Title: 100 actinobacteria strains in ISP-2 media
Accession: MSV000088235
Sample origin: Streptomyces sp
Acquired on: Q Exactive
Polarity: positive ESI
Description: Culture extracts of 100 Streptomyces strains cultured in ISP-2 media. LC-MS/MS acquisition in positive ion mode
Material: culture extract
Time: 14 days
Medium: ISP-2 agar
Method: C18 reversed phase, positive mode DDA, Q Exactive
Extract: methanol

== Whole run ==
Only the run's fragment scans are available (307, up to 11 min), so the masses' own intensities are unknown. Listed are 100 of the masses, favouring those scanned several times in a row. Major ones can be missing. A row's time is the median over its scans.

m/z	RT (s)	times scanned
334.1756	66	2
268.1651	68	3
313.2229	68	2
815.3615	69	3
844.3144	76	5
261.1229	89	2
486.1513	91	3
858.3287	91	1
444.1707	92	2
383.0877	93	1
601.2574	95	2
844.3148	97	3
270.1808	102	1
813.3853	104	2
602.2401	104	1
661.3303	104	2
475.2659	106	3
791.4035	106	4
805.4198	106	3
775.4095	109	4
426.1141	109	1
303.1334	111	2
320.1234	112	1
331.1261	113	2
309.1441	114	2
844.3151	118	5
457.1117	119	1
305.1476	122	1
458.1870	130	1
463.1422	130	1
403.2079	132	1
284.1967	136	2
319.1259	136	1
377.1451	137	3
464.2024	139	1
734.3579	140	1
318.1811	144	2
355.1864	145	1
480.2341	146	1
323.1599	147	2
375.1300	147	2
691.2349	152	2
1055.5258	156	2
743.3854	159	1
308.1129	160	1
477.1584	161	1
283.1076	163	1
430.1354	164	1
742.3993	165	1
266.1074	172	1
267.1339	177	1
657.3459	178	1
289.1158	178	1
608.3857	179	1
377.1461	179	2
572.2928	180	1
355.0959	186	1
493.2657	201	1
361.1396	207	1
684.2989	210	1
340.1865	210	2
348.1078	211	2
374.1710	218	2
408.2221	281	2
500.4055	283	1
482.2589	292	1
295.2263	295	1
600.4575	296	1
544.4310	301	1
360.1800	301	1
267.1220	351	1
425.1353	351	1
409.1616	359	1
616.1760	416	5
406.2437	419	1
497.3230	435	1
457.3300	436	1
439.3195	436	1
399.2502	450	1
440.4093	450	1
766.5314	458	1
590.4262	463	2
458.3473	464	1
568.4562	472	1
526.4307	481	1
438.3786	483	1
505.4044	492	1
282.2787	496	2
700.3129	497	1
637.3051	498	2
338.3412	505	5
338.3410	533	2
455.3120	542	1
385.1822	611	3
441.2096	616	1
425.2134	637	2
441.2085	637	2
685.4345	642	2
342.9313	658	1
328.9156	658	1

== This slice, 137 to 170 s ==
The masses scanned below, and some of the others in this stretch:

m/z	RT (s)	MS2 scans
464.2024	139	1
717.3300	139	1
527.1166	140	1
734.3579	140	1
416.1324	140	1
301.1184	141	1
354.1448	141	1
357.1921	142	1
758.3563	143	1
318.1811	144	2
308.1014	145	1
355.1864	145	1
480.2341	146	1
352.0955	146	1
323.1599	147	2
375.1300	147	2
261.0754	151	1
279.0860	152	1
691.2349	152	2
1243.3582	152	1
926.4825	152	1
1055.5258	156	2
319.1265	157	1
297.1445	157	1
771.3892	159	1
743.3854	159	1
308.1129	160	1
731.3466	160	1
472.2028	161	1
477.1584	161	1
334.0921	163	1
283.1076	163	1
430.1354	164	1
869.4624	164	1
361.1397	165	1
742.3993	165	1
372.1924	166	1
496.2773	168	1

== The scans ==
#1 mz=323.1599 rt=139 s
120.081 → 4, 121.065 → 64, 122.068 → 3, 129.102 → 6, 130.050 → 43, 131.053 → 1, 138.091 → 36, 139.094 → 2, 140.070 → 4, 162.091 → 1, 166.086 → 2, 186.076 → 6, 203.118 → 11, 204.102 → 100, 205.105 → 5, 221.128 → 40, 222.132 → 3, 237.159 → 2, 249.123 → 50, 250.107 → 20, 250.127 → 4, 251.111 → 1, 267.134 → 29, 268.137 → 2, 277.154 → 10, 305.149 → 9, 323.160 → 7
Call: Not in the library, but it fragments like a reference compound (CC(=O)NC(CCC(=O)O)C(=O)NCCc1ccc(O)cc1) offset by +14.0157 = +CH2. 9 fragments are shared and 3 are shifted. Likely C16H22N2O5, observed as [M+H]+. Suggests one more CH2 (methylated form or homolog). The formula is firmer than the structure.
Peak assignments: 121.065 C8H9O+; 130.050 C5H8NO3+; 138.091 C8H12NO+; 140.070 C7H10NO2+; 186.076 C8H12NO4+; 203.118 C12H15N2O+; 204.102 C12H14NO2+; 221.128 C12H17N2O2+; 249.123 C13H17N2O3+; 250.107 C13H16NO4+; 267.134 C13H19N2O4+; 277.154 C15H21N2O3+; 323.160 C16H23N2O5+ (precursor)

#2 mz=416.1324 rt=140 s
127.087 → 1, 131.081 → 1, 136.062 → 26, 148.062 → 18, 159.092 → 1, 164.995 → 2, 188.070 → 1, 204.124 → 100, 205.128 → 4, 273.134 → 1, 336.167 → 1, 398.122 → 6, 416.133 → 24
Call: Likely formula C15H22N5O7P ([M+H]+, ion C15H23N5O7P+). Confidence 0.98.
Peak assignments: 136.062 C5H6N5+; 148.062 C6H6N5+; 204.124 C10H14N5+; 398.122 C15H21N5O6P+; 416.133 C15H23N5O7P+ (precursor)
Ranked candidates for C15H22N5O7P [M+H]+: 0.13 CC(C)=CCNc1ncnc2c1ncn2C1OC(CO)C(OP(=O)(O)O)C1O (in silico); 0.03 CC(C)=CCNc1ncnc2c1ncn2C1OC(CO)C(O)C1OP(=O)(O)O (in silico); 0.84 something else

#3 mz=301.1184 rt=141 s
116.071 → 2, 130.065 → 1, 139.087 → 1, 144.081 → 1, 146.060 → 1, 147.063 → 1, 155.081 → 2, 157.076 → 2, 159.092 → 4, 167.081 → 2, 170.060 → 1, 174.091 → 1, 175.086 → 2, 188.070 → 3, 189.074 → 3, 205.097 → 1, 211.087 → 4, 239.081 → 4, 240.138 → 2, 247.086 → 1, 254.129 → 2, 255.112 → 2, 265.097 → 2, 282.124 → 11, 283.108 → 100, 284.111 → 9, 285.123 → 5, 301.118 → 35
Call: Tentative composition C16H17N2O4+. Confidence 0.80.
Peak assignments: 159.092 C10H11N2+; 239.081 C14H11N2O2+; 283.108 C16H15N2O3+; 301.118 C16H17N2O4+ (precursor)

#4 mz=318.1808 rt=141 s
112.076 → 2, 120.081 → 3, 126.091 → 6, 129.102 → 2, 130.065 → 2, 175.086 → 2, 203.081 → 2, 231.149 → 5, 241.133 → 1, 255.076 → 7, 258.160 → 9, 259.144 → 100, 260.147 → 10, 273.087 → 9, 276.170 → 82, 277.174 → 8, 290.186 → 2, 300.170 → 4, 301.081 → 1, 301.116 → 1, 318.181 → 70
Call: Likely formula C17H23N3O3 ([M+H]+, ion C17H24N3O3+). Confidence 0.98. Likely class: Carboxylic acids and derivatives.
Peak assignments: 126.091 C7H12NO+; 231.149 C14H19N2O+; 258.160 C15H20N3O+; 259.144 C15H19N2O2+; 276.170 C15H22N3O2+; 318.181 C17H24N3O3+ (precursor)
Ranked candidates for C17H23N3O3 [M+H]+: 0.17 CC(=O)NCCCCC1NC(=O)C(Cc2ccccc2)NC1=O (in silico); 0.83 something else

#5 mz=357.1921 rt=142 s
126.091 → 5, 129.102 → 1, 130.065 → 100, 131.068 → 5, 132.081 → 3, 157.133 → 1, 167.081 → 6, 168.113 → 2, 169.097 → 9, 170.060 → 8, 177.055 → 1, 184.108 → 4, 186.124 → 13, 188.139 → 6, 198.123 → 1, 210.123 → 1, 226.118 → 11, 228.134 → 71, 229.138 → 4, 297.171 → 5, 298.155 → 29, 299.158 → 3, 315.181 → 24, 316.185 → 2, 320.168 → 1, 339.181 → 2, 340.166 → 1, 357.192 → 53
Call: Likely formula C19H24N4O3 ([M+H]+, ion C19H25N4O3+). Confidence 0.94.
Peak assignments: 126.091 C7H12NO+; 130.065 C9H8N+; 167.081 C8H11N2O2+; 169.097 C8H13N2O2+; 170.060 C11H8NO+; 186.124 C8H16N3O2+; 188.139 C8H18N3O2+; 226.118 C10H16N3O3+; 228.134 C10H18N3O3+; 297.171 C17H21N4O+; 298.155 C17H20N3O2+; 315.181 C17H23N4O2+; 357.192 C19H25N4O3+ (precursor)
Ranked candidates for C19H24N4O3 [M+H]+: 0.16 CC(=O)NCCCCC1NC(=O)C(Cc2c[nH]c3ccccc23)NC1=O (in silico); 0.84 something else

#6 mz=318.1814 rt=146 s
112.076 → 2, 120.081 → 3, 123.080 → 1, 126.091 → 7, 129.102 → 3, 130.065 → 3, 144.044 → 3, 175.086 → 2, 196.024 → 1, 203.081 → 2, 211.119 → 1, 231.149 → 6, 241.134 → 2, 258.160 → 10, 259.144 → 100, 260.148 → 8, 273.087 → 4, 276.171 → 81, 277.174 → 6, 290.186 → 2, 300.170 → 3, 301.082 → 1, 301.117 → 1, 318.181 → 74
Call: Likely formula C17H23N3O3 ([M+H]+, ion C17H24N3O3+). Confidence 0.98.
Peak assignments: 126.091 C7H12NO+; 231.149 C14H19N2O+; 258.160 C15H20N3O+; 259.144 C15H19N2O2+; 276.171 C15H22N3O2+; 318.181 C17H24N3O3+ (precursor)
Ranked candidates for C17H23N3O3 [M+H]+: 0.17 CC(=O)NCCCCC1NC(=O)C(Cc2ccccc2)NC1=O (in silico); 0.83 something else

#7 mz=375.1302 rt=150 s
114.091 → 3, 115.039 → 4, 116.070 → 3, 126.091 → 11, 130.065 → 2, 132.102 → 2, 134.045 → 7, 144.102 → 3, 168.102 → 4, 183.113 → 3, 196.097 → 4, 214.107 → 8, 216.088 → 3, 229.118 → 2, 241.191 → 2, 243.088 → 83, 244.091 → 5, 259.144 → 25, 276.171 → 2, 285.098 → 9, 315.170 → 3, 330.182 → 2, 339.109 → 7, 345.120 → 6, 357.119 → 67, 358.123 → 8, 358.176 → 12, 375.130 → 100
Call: Tentative composition C17H19N4O6+. Confidence 0.70. Likely class: Pteridines and derivatives.
Peak assignments: 115.039 C5H7O3+; 116.070 C5H10NO2+; 126.091 C7H12NO+; 134.045 C4H8NO4+; 168.102 C9H14NO2+; 196.097 C10H14NO3+; 243.088 C12H11N4O2+; 259.144 C15H19N2O2+; 285.098 C14H13N4O3+; 339.109 C17H15N4O4+; 345.120 C16H17N4O5+; 357.119 C17H17N4O5+; 375.130 C17H19N4O6+ (precursor)
Ranked candidates for C17H18N4O6 [M+H]+: 0.33 Vitamin B2 aldehyde, Cc1cc2nc3c(=O)[nH]c(=O)nc-3n(CC(O)C(O)C(O)C=O)c2cc1C; 0.13 Cc1cc2nc3c(=O)[nH]c(=O)nc-3n(CC3OC(O)C(O)C3O)c2cc1C; 0.54 something else

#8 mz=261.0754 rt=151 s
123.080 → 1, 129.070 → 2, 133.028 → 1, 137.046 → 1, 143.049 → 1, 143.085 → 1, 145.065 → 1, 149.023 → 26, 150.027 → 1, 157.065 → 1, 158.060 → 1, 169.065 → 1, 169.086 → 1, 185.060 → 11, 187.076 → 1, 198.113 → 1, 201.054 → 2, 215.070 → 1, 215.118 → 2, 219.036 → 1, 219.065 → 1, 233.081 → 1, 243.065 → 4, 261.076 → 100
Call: The ion is C14H13O5+. Confidence 0.99.
Peak assignments: 129.070 C10H9+; 149.023 C8H5O3+; 157.065 C11H9O+; 185.060 C12H9O2+; 187.076 C12H11O2+; 201.054 C12H9O3+; 215.070 C13H11O3+; 243.065 C14H11O4+; 261.076 C14H13O5+ (precursor)

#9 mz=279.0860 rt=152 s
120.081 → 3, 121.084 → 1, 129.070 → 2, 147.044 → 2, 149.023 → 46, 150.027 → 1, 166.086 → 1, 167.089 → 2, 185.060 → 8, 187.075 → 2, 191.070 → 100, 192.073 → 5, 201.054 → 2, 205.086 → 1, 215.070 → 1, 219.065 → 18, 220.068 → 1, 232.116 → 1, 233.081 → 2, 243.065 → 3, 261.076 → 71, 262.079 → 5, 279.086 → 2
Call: The ion is C14H15O6+. Confidence 1.00.
Peak assignments: 149.023 C8H5O3+; 185.060 C12H9O2+; 191.070 C11H11O3+; 219.065 C12H11O4+; 261.076 C14H13O5+; 279.086 C14H15O6+ (precursor)

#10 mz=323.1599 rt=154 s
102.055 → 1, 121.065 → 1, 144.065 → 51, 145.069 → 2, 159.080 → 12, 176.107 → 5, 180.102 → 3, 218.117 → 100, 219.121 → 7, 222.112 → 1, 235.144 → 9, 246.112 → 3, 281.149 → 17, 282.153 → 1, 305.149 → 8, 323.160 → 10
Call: Likely formula C16H22N2O5 ([M+H]+, ion C16H23N2O5+). A better scan would help confirm this. Confidence 0.83.
Peak assignments: 144.065 C6H10NO3+; 159.080 C11H11O+; 176.107 C11H14NO+; 218.117 C13H16NO2+; 235.144 C13H19N2O2+; 281.149 C14H21N2O4+; 305.149 C16H21N2O4+; 323.160 C16H23N2O5+ (precursor)

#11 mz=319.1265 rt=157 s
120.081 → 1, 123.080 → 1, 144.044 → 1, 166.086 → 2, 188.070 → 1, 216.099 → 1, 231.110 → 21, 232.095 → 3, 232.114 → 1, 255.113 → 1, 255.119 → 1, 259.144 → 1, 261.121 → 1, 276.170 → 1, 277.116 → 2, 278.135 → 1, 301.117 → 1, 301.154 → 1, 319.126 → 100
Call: Likely formula C14H20N2O5 ([M+Na]+, ion C14H20N2NaO5+). Confidence 0.93.
Peak assignments: 120.081 C8H10N+; 166.086 C9H12NO2+; 231.110 C11H16N2NaO2+; 232.095 C11H15NNaO3+; 261.121 C12H18N2NaO3+; 277.116 C12H18N2NaO4+; 301.117 C14H18N2NaO4+; 319.126 C14H20N2NaO5+ (precursor)

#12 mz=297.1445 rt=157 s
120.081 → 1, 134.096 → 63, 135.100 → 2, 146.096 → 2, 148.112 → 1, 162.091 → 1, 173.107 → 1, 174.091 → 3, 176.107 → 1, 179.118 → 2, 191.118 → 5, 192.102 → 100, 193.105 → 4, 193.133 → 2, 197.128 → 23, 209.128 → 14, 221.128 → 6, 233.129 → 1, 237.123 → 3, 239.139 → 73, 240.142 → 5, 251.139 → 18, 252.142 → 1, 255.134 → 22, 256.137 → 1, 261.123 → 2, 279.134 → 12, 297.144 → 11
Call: Appears at about the same time as scan 11, and the two masses fit one molecule, C14H20N2O5, as [M+Na]+ there and [M+H]+ here. That would make the ion C14H21N2O5+.
Peak assignments: 134.096 C9H12N+; 191.118 C11H15N2O+; 192.102 C11H14NO2+; 197.128 C10H17N2O2+; 209.128 C11H17N2O2+; 221.128 C12H17N2O2+; 239.139 C12H19N2O3+; 251.139 C13H19N2O3+; 255.134 C12H19N2O4+; 279.134 C14H19N2O4+; 297.144 C14H21N2O5+ (precursor)
Ranked candidates for C14H20N2O5 [M+H]+: 0.11 CC(=O)NC(CCCCn1cccc1C(=O)CO)C(=O)O (in silico); 0.03 CC(=O)NC(CCCCn1c(C=O)ccc1CO)C(=O)O (in silico); 0.86 something else

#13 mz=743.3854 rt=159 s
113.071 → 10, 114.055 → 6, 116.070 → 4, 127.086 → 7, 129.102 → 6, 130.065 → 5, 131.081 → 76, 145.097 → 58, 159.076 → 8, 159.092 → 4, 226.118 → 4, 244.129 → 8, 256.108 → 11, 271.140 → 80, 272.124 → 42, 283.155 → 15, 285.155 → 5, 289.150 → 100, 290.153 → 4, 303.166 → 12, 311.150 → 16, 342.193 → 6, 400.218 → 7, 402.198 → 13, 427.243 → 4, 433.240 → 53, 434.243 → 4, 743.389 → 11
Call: By mass alone: 159.076 C6H11N2O3+, 145.097 C6H13N2O2+, 131.081 C5H11N2O2+, 114.055 C5H8NO2+, 113.071 C5H9N2O+.

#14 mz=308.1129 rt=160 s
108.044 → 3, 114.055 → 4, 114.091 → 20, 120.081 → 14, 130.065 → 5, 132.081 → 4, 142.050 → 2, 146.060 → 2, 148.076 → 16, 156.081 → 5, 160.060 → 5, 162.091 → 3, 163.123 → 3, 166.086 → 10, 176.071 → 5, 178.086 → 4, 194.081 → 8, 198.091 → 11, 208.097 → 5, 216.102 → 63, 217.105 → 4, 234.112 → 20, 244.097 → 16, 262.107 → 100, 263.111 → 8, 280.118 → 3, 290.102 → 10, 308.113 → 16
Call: Likely formula C15H17NO6 ([M+H]+, ion C15H18NO6+). Confidence 0.92. Likely class: Carboxylic acids and derivatives.
Peak assignments: 114.055 C5H8NO2+; 114.091 C6H12NO+; 120.081 C8H10N+; 130.065 C9H8N+; 132.081 C9H10N+; 148.076 C9H10NO+; 156.081 C11H10N+; 160.060 C6H10NO4+; 166.086 C9H12NO2+; 176.071 C10H10NO2+; 178.086 C10H12NO2+; 194.081 C10H12NO3+; 198.091 C13H12NO+; 208.097 C11H14NO3+; 216.102 C13H14NO2+; 234.112 C13H16NO3+; 244.097 C14H14NO3+; 262.107 C14H16NO4+; 290.102 C15H16NO5+; 308.113 C15H18NO6+ (precursor)

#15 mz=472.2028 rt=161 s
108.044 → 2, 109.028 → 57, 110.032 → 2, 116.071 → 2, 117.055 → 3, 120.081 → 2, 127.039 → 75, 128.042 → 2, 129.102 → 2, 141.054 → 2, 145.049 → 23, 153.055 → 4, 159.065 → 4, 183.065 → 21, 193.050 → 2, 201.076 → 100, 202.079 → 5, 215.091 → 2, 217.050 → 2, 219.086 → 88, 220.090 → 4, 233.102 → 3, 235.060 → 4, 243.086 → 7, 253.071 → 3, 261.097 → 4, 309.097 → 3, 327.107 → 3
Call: Likely formula C18H30O13 ([M+NH4]+, ion C18H34NO13+). Confidence 0.79.
Peak assignments: 109.028 C6H5O2+; 127.039 C6H7O3+; 145.049 C6H9O4+; 183.065 C9H11O4+; 201.076 C9H13O5+; 219.086 C9H15O6+; 243.086 C11H15O6+; 261.097 C11H17O7+
Ranked candidates for C18H30O13 [M+NH4]+: 0.19 CC(=O)OCC1(OC2OC(CO)C(O)C(O)C2O)OC(CO)C(O)C1OC(=O)C(C)C; 0.08 CCCC(=O)OCC1OC(OC2(COC(C)=O)OC(CO)C(O)C2O)C(O)C(O)C1O; 0.07 CC(=O)OC1C(OC2(CO)OC(CO)C(O)C2OC(=O)C(C)C)OC(CO)C(O)C1O; 0.06 CC(=O)OCC1(OC2OC(COC(=O)C(C)C)C(O)C(O)C2O)OC(CO)C(O)C1O; 0.05 CC(=O)OC1C(O)C(CO)OC1(COC(=O)C(C)C)OC1OC(CO)C(O)C(O)C1O; 0.55 something else

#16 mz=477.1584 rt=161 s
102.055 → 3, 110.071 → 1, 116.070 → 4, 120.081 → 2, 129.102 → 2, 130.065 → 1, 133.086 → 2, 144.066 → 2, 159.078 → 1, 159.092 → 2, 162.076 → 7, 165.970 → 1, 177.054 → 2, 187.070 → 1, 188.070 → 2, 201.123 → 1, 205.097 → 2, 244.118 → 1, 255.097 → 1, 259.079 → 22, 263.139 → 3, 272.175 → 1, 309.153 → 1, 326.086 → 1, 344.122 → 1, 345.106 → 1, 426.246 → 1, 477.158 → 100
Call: Appears at about the same time as scan 15, and together they fit one molecule, C18H30O13, as [M+NH4]+ there and [M+Na]+ here. Going by this scan only: By mass alone: 159.092 C10H11N2+, 144.066 C6H10NO3+, 130.065 C9H8N+, 120.081 C8H10N+, 116.070 C5H10NO2+, 110.071 C5H8N3+, 102.055 C4H8NO2+.

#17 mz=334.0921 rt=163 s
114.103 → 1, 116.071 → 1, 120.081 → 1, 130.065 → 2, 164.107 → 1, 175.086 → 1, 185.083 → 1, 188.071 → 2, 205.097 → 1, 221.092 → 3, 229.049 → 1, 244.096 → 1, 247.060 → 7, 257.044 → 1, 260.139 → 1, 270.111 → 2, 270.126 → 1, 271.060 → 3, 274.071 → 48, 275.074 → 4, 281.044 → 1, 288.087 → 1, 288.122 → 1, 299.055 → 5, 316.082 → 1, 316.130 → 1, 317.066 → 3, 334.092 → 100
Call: Formula C16H15NO7 ([M+H]+), rings plus double bonds: 10. No structure assigned.
Peak assignments: 247.060 C13H11O5+; 271.060 C15H11O5+; 274.071 C14H12NO5+; 299.055 C16H11O6+; 317.066 C16H13O7+; 334.092 C16H16NO7+ (precursor)

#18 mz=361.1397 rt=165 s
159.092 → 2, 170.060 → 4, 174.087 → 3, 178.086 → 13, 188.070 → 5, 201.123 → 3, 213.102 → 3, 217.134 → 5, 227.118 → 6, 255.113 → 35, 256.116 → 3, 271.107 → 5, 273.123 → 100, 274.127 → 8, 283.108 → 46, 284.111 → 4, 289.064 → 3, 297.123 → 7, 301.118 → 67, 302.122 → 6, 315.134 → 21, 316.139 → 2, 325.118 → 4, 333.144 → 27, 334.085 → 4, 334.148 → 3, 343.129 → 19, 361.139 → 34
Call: Likely formula C18H20N2O6 ([M+H]+, ion C18H21N2O6+). Confidence 0.96.
Peak assignments: 170.060 C11H8NO+; 178.086 C10H12NO2+; 188.070 C11H10NO2+; 217.134 C13H17N2O+; 227.118 C14H15N2O+; 255.113 C15H15N2O2+; 271.107 C15H15N2O3+; 273.123 C15H17N2O3+; 283.108 C16H15N2O3+; 297.123 C17H17N2O3+; 301.118 C16H17N2O4+; 315.134 C17H19N2O4+; 325.118 C18H17N2O4+; 333.144 C17H21N2O5+; 343.129 C18H19N2O5+; 361.139 C18H21N2O6+ (precursor)
Ranked candidates for C18H20N2O6 [M+H]+: 0.09 CC1=C(CCC(=O)O)C(=Cc2[nH]c(C=O)c(C)c2CCC(=O)O)NC1=O (in silico); 0.03 Cc1c(-c2[nH]c(C=O)c(CCC(=O)O)c2C)[nH]c(C=O)c1CCC(=O)O (in silico); 0.03 Cc1c(C=O)[nH]c(-c2[nH]c(C=O)c(C)c2CCC(=O)O)c1CCC(=O)O (in silico); 0.85 something else

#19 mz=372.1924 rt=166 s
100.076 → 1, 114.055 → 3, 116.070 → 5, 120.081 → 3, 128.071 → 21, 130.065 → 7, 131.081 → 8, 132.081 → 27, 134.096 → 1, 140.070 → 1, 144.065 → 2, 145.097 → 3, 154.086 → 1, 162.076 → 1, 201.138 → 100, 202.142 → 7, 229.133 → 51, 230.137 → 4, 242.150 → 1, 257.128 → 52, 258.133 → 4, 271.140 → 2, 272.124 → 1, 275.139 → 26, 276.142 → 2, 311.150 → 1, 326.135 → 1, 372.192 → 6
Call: Likely formula C20H25N3O4 ([M+H]+, ion C20H26N3O4+). Confidence 0.98. Likely class: Carboxylic acids and derivatives.
Peak assignments: 116.070 C5H10NO2+; 128.071 C6H10NO2+; 130.065 C9H8N+; 131.081 C5H11N2O2+; 132.081 C9H10N+; 201.138 C13H17N2+; 229.133 C14H17N2O+; 257.128 C15H17N2O2+; 275.139 C15H19N2O3+; 372.192 C20H26N3O4+ (precursor)

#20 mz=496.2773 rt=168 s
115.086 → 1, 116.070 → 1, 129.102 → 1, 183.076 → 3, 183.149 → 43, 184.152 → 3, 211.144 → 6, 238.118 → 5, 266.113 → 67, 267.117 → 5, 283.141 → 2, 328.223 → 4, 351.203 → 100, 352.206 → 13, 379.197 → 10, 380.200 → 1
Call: Likely formula C23H37N5O7 ([M+H]+, ion C23H38N5O7+). Confidence 0.99. Likely class: Polypeptides.
Peak assignments: 183.149 C10H19N2O+; 211.144 C11H19N2O2+; 238.118 C11H16N3O3+; 266.113 C12H16N3O4+; 328.223 C16H30N3O4+; 351.203 C17H27N4O4+; 379.197 C18H27N4O5+
Ranked candidates for C23H37N5O7 [M+H]+: 0.15 CCC(C)C(NC(=O)C1CCCN1C(=O)CNC(=O)C1CCC(=O)N1)C(=O)NC(C(=O)O)C(C)C (in silico); 0.04 CC(C)CC(NC(=O)C1CCCN1C(=O)CNC(=O)C1CCC(=O)N1)C(=O)NC(C(=O)O)C(C)C (in silico); 0.81 something else

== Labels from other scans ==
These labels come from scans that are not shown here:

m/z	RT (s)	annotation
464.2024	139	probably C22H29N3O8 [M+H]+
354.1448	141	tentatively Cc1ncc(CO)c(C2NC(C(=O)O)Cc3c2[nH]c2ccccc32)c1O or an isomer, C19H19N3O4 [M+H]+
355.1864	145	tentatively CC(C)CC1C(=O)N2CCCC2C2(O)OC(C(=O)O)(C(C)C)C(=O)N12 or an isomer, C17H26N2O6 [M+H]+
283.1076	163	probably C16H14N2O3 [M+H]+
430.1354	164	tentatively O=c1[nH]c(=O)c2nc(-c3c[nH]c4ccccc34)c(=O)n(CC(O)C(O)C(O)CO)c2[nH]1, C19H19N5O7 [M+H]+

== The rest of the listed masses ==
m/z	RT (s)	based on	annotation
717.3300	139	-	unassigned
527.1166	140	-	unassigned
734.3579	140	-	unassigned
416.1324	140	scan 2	probably C15H22N5O7P [M+H]+
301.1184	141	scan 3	tentatively C16H17N2O4+
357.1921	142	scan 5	probably C19H24N4O3 [M+H]+
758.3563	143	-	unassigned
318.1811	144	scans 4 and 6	probably C17H23N3O3 [M+H]+
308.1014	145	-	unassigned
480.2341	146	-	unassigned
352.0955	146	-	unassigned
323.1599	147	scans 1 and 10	probably C16H22N2O5 [M+H]+
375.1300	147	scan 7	tentatively C17H19N4O6+
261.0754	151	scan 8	C14H13O5+
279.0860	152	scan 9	C14H15O6+
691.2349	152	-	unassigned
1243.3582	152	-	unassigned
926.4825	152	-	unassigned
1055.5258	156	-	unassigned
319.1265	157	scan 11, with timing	probably [M+Na]+ of the molecule that gives 297.1445 (C14H20N2O5)
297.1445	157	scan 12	probably C14H20N2O5 [M+H]+
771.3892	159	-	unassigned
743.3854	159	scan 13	unassigned
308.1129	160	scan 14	probably C15H17NO6 [M+H]+
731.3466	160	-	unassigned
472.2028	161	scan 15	probably C18H30O13 [M+NH4]+
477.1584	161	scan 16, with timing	probably [M+Na]+ of the molecule that gives 472.2028 (C18H30O13)
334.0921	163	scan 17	probably C16H15NO7 [M+H]+
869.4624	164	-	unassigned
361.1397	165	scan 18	probably C18H20N2O6 [M+H]+
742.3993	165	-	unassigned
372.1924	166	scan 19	probably C20H25N3O4 [M+H]+
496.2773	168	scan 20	probably C23H37N5O7 [M+H]+

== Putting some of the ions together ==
- At 157 s, 2 masses probably come from one molecule, C14H20N2O5: 297.1445 [M+H]+ and 319.1265 [M+Na]+.
- At 161 s, 2 masses probably come from one molecule, C18H30O13: 472.2028 [M+NH4]+ and 477.1584 [M+Na]+.